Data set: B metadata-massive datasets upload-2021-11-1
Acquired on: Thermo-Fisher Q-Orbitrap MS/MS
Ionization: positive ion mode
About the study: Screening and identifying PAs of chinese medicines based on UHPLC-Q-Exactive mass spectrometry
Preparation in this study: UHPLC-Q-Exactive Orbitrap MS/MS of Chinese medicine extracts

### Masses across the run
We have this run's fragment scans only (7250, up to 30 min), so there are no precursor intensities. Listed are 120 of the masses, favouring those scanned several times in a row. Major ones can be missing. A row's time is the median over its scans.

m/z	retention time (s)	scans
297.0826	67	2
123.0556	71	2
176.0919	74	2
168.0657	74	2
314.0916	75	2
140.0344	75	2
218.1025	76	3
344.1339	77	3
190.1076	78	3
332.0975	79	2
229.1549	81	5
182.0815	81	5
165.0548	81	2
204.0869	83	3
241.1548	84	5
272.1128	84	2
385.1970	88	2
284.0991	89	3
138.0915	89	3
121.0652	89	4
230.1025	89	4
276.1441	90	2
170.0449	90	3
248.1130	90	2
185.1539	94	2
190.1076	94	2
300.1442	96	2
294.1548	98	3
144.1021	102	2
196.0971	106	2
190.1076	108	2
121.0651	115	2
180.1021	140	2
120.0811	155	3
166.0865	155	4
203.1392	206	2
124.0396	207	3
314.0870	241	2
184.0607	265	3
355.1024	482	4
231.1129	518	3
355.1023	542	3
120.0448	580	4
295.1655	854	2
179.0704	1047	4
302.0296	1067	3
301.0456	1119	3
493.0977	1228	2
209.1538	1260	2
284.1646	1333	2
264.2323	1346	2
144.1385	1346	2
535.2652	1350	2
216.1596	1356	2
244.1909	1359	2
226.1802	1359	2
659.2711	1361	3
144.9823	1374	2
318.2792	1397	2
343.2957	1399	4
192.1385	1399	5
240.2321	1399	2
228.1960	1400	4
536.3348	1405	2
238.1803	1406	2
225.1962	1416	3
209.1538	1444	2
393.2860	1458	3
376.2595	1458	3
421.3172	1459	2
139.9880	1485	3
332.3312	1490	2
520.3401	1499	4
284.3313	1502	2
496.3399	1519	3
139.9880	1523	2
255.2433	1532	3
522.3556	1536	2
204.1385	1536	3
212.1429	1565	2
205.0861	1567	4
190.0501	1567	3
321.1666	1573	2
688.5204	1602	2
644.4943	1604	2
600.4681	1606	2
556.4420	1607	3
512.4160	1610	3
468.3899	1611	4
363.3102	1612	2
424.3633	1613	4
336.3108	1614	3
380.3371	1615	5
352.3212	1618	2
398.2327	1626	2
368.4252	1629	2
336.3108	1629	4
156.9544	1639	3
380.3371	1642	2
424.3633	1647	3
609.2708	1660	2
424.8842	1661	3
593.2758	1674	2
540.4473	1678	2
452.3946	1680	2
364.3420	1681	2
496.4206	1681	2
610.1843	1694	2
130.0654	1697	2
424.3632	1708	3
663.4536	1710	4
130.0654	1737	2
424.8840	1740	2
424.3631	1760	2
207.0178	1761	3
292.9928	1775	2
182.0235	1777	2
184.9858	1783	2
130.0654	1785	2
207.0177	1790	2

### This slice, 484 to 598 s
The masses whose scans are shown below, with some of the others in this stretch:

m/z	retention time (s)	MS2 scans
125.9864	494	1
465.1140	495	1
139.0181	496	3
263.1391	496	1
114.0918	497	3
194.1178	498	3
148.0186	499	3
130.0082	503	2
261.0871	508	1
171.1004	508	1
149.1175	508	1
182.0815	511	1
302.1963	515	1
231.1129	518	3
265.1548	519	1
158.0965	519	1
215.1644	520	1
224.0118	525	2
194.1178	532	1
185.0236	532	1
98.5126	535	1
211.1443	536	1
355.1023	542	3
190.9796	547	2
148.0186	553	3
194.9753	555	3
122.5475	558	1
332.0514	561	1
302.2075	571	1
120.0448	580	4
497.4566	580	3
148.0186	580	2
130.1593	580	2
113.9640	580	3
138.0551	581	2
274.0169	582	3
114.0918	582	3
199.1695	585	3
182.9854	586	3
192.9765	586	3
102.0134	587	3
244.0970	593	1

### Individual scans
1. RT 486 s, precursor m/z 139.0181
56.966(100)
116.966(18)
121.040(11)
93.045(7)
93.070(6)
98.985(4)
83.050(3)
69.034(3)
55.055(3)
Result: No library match. Formula: undetermined. By mass alone: 93.045 C5H5N2+.

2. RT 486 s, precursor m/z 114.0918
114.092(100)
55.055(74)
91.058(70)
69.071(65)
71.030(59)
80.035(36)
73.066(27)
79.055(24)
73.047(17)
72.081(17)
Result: Ion formula C6H12NO+; adduct and structure open. Estimated probability 0.99.
Fragment ions: 114.092 C6H12NO+ (precursor); 79.055 C6H7+ (loss of H2O + NH3); 73.066 C4H9O+ (loss of C2H3N); 72.081 C4H10N+ (loss of C2H2O); 69.071 C5H9+ (loss of CH3NO); 55.055 C4H7+ (loss of C2H5NO)

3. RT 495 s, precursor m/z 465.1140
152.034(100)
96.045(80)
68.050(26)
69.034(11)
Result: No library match. Formula candidates: C20H21N2O11+ 0.87. If right, neutral C20H20N2O11, [M+H]+. Assuming C20H21N2O11+: peaks explained: 152.034 C7H6NO3+, 96.045 C5H6NO+, 69.034 C4H5O+, 68.050 C4H6N+.

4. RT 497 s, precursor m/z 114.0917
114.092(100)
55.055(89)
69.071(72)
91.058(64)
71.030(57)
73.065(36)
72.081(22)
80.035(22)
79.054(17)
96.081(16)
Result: Ion formula C6H12NO+; adduct and structure open. Estimated probability 0.99.
Fragment ions: 114.092 C6H12NO+ (precursor); 96.081 C6H10N+ (loss of H2O); 79.054 C6H7+ (loss of H2O + NH3); 73.065 C4H9O+ (loss of C2H3N); 72.081 C4H10N+ (loss of C2H2O); 69.071 C5H9+ (loss of CH3NO); 55.055 C4H7+ (loss of C2H5NO)

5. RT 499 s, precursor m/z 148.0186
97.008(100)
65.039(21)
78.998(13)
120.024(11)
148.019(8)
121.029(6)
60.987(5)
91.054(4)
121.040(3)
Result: Tentative composition C11H2N+. Possibly formed in the source.

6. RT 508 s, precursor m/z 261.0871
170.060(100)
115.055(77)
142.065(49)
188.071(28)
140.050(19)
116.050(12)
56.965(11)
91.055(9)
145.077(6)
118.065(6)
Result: Ion C13H13N2O4+, likely [M+H]+ of C13H12N2O4; structure open. Estimated probability 0.87.
Fragment ions: 188.071 C11H10NO2+ (loss of C2H3NO2); 170.060 C11H8NO+ (loss of C2H5NO3); 145.077 C9H9N2+; 142.065 C10H8N+; 140.050 C10H6N+; 118.065 C8H8N+; 116.050 C8H6N+; 115.055 C9H7+; 91.055 C7H7+
Possible structures for C13H12N2O4 [M+H]+ (probability): O=C(O)C1Cc2c([nH]c3ccccc23)C(C(=O)O)N1, p=51%; none of these, p=49%

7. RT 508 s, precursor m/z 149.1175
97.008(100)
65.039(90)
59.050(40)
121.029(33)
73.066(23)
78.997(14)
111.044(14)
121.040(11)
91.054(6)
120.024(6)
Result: Tentative composition C7H17O3+. This spectrum alone may not be enough to confirm it.

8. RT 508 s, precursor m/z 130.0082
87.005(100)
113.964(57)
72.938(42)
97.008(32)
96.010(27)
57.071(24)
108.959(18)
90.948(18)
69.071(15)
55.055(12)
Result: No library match. Formula: undetermined.

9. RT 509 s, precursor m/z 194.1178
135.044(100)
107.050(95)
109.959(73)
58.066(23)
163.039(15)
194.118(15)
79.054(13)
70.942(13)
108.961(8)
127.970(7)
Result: Ion C11H16NO2+, likely [M+H]+ of C11H15NO2; structure open. Estimated probability 0.95.
Fragment ions: 194.118 C11H16NO2+ (precursor); 135.044 C8H7O2+ (loss of C3H9N); 107.050 C7H7O+ (loss of C4H9NO); 79.054 C6H7+; 58.066 C3H8N+

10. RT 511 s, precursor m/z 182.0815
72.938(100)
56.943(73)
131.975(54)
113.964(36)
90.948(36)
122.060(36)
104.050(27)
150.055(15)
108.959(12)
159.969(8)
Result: Tentative composition C9H12NO3+. Some main peaks are unassigned, so the spectrum may be mixed.

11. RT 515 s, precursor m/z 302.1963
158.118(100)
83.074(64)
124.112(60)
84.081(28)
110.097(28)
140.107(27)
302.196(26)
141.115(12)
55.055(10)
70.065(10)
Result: Neutral formula C15H27NO5 ([M+H]+); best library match Trachelanthine, SMILES CC(C)C(O)(C(=O)OCC1CC[N+]2([O-])CCCC12)C(C)O. Class: Organoheterocyclic compounds / Pyrrolizidines.
Fragment ions: 302.196 C15H28NO5+ (precursor); 158.118 C8H16NO2+; 140.107 C8H14NO+; 124.112 C8H14N+; 110.097 C7H12N+; 84.081 C5H10N+; 70.065 C4H8N+ pyrrolinium (proline/pyrrolidine immonium); 55.055 C4H7+

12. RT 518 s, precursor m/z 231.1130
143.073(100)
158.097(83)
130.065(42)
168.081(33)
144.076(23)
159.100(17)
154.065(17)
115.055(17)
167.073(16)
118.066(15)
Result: Tetrahydroharman-3-carboxylic acid, C13H14N2O2, [M+H]+, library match (level 2). SMILES CC1NC(C(=O)O)Cc2c1[nH]c1ccccc21. Belongs to Alkaloids and derivatives / Harmala alkaloids.
Fragment ions: 168.081 C12H10N+ (loss of CH5NO2); 167.073 C12H9N+•; 158.097 C11H12N+ (loss of C2H3NO2); 154.065 C11H8N+ (loss of C2H7NO2); 143.073 C10H9N+•; 130.065 C9H8N+ indolylmethyl (quinolinium); 118.066 C8H8N+; 115.055 C9H7+

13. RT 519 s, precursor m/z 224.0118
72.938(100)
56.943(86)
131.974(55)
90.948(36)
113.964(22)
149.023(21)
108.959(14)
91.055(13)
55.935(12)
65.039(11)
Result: Reads as inorganic or metal-containing ion. Estimated probability 0.80.

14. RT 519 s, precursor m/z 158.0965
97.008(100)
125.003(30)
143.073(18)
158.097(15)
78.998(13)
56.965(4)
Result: Ion formula C11H12N+; adduct and structure open. Possibly formed in the source. Some main peaks are unassigned, so the spectrum may be mixed.

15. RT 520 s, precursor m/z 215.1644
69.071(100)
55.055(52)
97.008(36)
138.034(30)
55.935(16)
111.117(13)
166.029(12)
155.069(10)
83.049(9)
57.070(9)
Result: Ion formula C12H23O3+; adduct and structure open. Estimated probability 0.98.
Fragment ions: 111.117 C8H15+; 83.049 C5H7O+; 69.071 C5H9+; 57.070 C4H9+; 55.055 C4H7+

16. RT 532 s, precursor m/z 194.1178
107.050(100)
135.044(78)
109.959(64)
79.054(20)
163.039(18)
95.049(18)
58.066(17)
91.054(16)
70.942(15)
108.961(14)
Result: Ion C11H16NO2+, likely [M+H]+ of C11H15NO2; structure open. Estimated probability 0.88.
Fragment ions: 135.044 C8H7O2+ (loss of C3H9N); 107.050 C7H7O+ (loss of C4H9NO); 95.049 C6H7O+ (loss of C5H9NO); 91.054 C7H7+; 79.054 C6H7+; 58.066 C3H8N+

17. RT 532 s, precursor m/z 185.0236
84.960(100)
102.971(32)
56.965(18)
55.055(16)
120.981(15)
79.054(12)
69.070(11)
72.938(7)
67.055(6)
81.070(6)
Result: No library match. Formula: undetermined.

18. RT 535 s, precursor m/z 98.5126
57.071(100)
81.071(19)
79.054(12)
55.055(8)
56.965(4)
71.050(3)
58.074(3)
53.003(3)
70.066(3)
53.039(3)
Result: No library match. Formula: undetermined.

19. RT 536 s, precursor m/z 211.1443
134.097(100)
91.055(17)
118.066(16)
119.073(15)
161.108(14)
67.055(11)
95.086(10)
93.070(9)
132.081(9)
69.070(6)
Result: Ion C11H19N2O2+, likely [M+NH4]+ of C11H15NO2; structure open. Estimated probability 0.92.
Fragment ions: 161.108 C10H13N2+; 134.097 C9H12N+ (loss of C2H7NO2); 132.081 C9H10N+; 119.073 C8H9N+•; 118.066 C8H8N+; 95.086 C7H11+; 93.070 C7H9+; 91.055 C7H7+; 69.070 C5H9+; 67.055 C5H7+

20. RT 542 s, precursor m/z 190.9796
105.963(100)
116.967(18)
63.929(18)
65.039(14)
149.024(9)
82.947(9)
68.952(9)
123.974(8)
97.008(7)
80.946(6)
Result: Probably not a sample metabolite as such: calcium adduct ion, CaC3H7N2O3S+. Estimated probability 0.53.

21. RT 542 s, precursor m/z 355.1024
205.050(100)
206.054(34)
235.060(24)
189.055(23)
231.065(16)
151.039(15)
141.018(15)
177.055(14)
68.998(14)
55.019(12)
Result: Ion C16H19O9+, likely [M+H]+ of C16H18O9; structure open. Estimated probability 0.98. Class: Organooxygen compounds.
Fragment ions: 235.060 C12H11O5+; 231.065 C13H11O4+; 205.050 C11H9O4+; 189.055 C11H9O3+; 177.055 C10H9O3+; 151.039 C8H7O3+; 141.018 C6H5O4+; 68.998 C3HO2+; 55.019 C3H3O+
Possible structures for C16H18O9 [M+H]+ (probability): Biflorin, Cc1cc(=O)c2c(O)c(C3OC(CO)C(O)C(O)C3O)c(O)cc2o1, p=47%; Isobiflorin, Cc1cc(=O)c2c(O)cc(O)c(C3OC(CO)C(O)C(O)C3O)c2o1, p=11%; none of these, p=42%

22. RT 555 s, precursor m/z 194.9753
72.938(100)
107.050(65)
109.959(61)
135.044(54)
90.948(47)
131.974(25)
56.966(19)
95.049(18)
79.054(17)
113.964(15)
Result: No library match. Formula: undetermined.

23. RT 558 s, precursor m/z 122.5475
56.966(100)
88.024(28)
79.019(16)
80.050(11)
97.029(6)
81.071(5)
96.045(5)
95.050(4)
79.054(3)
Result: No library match. Formula: undetermined.

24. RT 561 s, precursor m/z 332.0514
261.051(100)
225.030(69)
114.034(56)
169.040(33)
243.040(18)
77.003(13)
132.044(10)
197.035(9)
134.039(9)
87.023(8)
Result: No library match. Formula candidates: C14H10N3O7+ 0.82. If right, neutral C14H9N3O7, [M+H]+. Assuming C14H10N3O7+: assigned product ions: 261.051 C12H9N2O5+, 243.040 C12H7N2O4+, 132.044 C8H6NO+.

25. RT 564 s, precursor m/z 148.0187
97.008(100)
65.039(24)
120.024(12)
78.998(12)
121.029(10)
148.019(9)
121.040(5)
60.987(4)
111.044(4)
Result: Ion formula C11H2N+; adduct and structure open. Possibly formed in the source.

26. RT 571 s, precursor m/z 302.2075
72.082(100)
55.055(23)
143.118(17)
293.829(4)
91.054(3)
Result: Ion C14H28N3O4+, likely [M+H]+ of C14H27N3O4; structure open. Estimated probability 0.74.
Fragment ions: 143.118 C7H15N2O+; 72.082 C4H10N+; 55.055 C4H7+

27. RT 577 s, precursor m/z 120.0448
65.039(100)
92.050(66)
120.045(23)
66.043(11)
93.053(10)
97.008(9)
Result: C7H7NO2, seen as [M+H-H2O]+; assigned to 2-Aminobenzoic acid, Nc1ccccc1C(=O)O. Estimated probability 0.94.
Fragment ions: 120.045 C7H6NO+ (precursor); 92.050 C6H6N+ (loss of CO); 65.039 C5H5+ (loss of C2HNO)
Possible structures for C7H7NO2 [M+H-H2O]+ (probability): 2-Aminobenzoic acid, Nc1ccccc1C(=O)O, p=94%; none of these, p=6%

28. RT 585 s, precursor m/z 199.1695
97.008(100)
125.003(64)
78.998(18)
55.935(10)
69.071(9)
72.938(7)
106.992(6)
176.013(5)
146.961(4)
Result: Tentative composition C12H23O2+. Another ion of the same compound would help confirm this. Some main peaks are unassigned, so the spectrum may be mixed.

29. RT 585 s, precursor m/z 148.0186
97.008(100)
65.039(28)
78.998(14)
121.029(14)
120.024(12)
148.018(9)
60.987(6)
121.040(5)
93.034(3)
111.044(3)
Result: Tentative composition C11H2N+. Possibly formed in the source.

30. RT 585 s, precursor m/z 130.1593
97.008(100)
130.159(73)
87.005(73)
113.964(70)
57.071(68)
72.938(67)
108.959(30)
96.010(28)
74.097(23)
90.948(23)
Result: Tentative composition C8H20N+. This spectrum alone may not be enough to confirm it. Some main peaks are unassigned, so the spectrum may be mixed.

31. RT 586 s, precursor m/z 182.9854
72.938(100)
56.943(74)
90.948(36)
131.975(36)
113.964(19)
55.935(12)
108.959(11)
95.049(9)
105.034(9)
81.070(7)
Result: Reads as inorganic or metal-containing ion. Estimated probability 0.80.

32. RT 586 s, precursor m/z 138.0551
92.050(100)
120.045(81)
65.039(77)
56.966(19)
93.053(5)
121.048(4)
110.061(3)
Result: Appears at about the same time as scan 27, and the two masses fit one molecule, C7H7NO2, as [M+H-H2O]+ there and [M+H]+ here. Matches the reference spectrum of 2-Aminobenzoic acid. Formula C7H7NO2, ion [M+H]+, structure O=C(O)c1ccccc1N. (Benzene and substituted derivatives).
Fragment ions: 120.045 C7H6NO+ (loss of H2O); 110.061 C6H8NO+ (loss of CO); 92.050 C6H6N+ (loss of CH2O2); 65.039 C5H5+ (loss of C2H3NO2)

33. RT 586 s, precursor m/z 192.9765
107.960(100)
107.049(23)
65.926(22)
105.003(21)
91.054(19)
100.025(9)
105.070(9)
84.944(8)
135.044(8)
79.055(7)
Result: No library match. Formula: undetermined.

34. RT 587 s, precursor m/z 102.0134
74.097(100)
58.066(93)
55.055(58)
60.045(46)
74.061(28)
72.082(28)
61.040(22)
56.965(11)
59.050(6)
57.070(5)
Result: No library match. Formula: undetermined.

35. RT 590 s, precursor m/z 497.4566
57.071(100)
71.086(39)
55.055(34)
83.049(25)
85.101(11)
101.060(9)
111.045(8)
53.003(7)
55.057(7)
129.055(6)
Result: Tentative composition C31H61O4+. Estimated probability 0.81. Class: Fatty Acyls.
Fragment ions: 129.055 C6H9O3+; 111.045 C6H7O2+; 101.060 C5H9O2+; 85.101 C6H13+; 83.049 C5H7O+; 71.086 C5H11+; 57.071 C4H9+; 55.055 C4H7+; 53.003 C3HO+

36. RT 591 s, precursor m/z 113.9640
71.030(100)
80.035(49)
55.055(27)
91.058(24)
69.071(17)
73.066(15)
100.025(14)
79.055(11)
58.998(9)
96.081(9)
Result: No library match. Formula: undetermined.

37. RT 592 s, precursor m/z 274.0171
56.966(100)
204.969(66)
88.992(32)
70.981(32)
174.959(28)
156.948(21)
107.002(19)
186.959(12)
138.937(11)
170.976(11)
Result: Reads as inorganic or metal-containing ion. Estimated probability 0.80.

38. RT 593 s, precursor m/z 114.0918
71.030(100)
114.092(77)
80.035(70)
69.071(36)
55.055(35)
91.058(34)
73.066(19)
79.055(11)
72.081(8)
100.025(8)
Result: Ion formula C6H12NO+; adduct and structure open. Some main peaks are unassigned, so the spectrum may be mixed.

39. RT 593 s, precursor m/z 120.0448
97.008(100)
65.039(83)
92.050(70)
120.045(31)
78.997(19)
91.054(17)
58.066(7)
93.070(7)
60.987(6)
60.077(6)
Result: Ion formula C7H6NO+; adduct and structure open. Estimated probability 0.90.
Fragment ions: 120.045 C7H6NO+ (precursor); 92.050 C6H6N+ (loss of CO); 65.039 C5H5+ (loss of C2HNO)
Possible structures for C7H7NO2 [M+H-H2O]+ (probability): 2-Aminobenzoic acid, Nc1ccccc1C(=O)O, p=9%; salicylamide, NC(=O)c1ccccc1O, p=5%; none of these, p=86%

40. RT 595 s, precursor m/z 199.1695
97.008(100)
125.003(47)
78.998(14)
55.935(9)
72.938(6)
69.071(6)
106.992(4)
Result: Tentative composition C12H23O2+. Another ion of the same compound would help confirm this. Some main peaks are unassigned, so the spectrum may be mixed.

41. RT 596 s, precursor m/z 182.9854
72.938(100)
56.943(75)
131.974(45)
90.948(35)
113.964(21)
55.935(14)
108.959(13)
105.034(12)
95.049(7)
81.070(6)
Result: Reads as inorganic or metal-containing ion. Estimated probability 0.80.

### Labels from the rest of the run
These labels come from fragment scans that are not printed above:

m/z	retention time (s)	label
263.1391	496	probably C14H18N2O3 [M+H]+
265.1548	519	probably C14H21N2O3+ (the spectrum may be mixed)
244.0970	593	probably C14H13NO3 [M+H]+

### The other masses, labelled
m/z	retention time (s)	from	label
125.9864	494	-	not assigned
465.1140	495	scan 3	not assigned
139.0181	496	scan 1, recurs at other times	not assigned (perhaps background, or a peak's tail)
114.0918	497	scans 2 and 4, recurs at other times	C6H12NO+ (perhaps background, or a peak's tail)
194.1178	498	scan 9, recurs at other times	probably C11H15NO2 [M+H]+ (perhaps background, or a peak's tail)
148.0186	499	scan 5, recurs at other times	tentatively C11H2N+ (perhaps background, or a peak's tail)
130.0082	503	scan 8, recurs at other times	not assigned (perhaps background, or a peak's tail)
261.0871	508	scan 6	probably C13H12N2O4 [M+H]+
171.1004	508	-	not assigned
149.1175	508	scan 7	tentatively C7H17O3+
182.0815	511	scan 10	tentatively C9H12NO3+ (the spectrum may be mixed)
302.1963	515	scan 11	putatively Trachelanthine, C15H27NO5 [M+H]+
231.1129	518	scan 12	putatively Tetrahydroharman-3-carboxylic acid, C13H14N2O2 [M+H]+
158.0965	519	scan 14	probably C11H12N+ (the spectrum may be mixed)
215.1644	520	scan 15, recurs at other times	C12H23O3+ (perhaps background, or a peak's tail)
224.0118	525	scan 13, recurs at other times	probably an inorganic or metal-containing ion (perhaps background, or a peak's tail)
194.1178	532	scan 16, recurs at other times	probably C11H15NO2 [M+H]+ (perhaps background, or a peak's tail)
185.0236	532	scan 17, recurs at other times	not assigned (perhaps background, or a peak's tail)
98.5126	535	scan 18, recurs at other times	not assigned (perhaps background, or a peak's tail)
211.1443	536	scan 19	probably C11H15NO2 [M+NH4]+
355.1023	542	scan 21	probably C16H18O9 [M+H]+
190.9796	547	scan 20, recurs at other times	probably a calcium adduct ion (perhaps background, or a peak's tail)
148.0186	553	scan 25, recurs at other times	probably C11H2N+ (perhaps background, or a peak's tail)
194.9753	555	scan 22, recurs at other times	not assigned (perhaps background, or a peak's tail)
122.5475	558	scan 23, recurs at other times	not assigned (perhaps background, or a peak's tail)
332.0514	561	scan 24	not assigned
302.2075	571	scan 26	probably C14H27N3O4 [M+H]+
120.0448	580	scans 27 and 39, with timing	probably [M+H-H2O]+ of the molecule that gives 138.0551 (putatively 2-Aminobenzoic acid)
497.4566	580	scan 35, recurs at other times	tentatively C31H61O4+ (perhaps background, or a peak's tail)
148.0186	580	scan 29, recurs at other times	tentatively C11H2N+ (perhaps background, or a peak's tail)
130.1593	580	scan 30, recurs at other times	tentatively C8H20N+ (the spectrum may be mixed) (perhaps background, or a peak's tail)
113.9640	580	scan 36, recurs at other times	not assigned (perhaps background, or a peak's tail)
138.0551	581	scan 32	putatively 2-Aminobenzoic acid, C7H7NO2 [M+H]+
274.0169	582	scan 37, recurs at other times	probably an inorganic or metal-containing ion (perhaps background, or a peak's tail)
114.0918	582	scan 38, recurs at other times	probably C6H12NO+ (the spectrum may be mixed) (perhaps background, or a peak's tail)
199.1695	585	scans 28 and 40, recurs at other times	tentatively C12H23O2+ (the spectrum may be mixed) (perhaps background, or a peak's tail)
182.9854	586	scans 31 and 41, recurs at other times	probably an inorganic or metal-containing ion (perhaps background, or a peak's tail)
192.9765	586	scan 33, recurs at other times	not assigned (perhaps background, or a peak's tail)
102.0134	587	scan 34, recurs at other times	not assigned (perhaps background, or a peak's tail)

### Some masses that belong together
- At 581 s, 2 masses probably come from one molecule, putatively 2-Aminobenzoic acid (C7H7NO2): 138.0551 [M+H]+ and 120.0448 [M+H-H2O]+.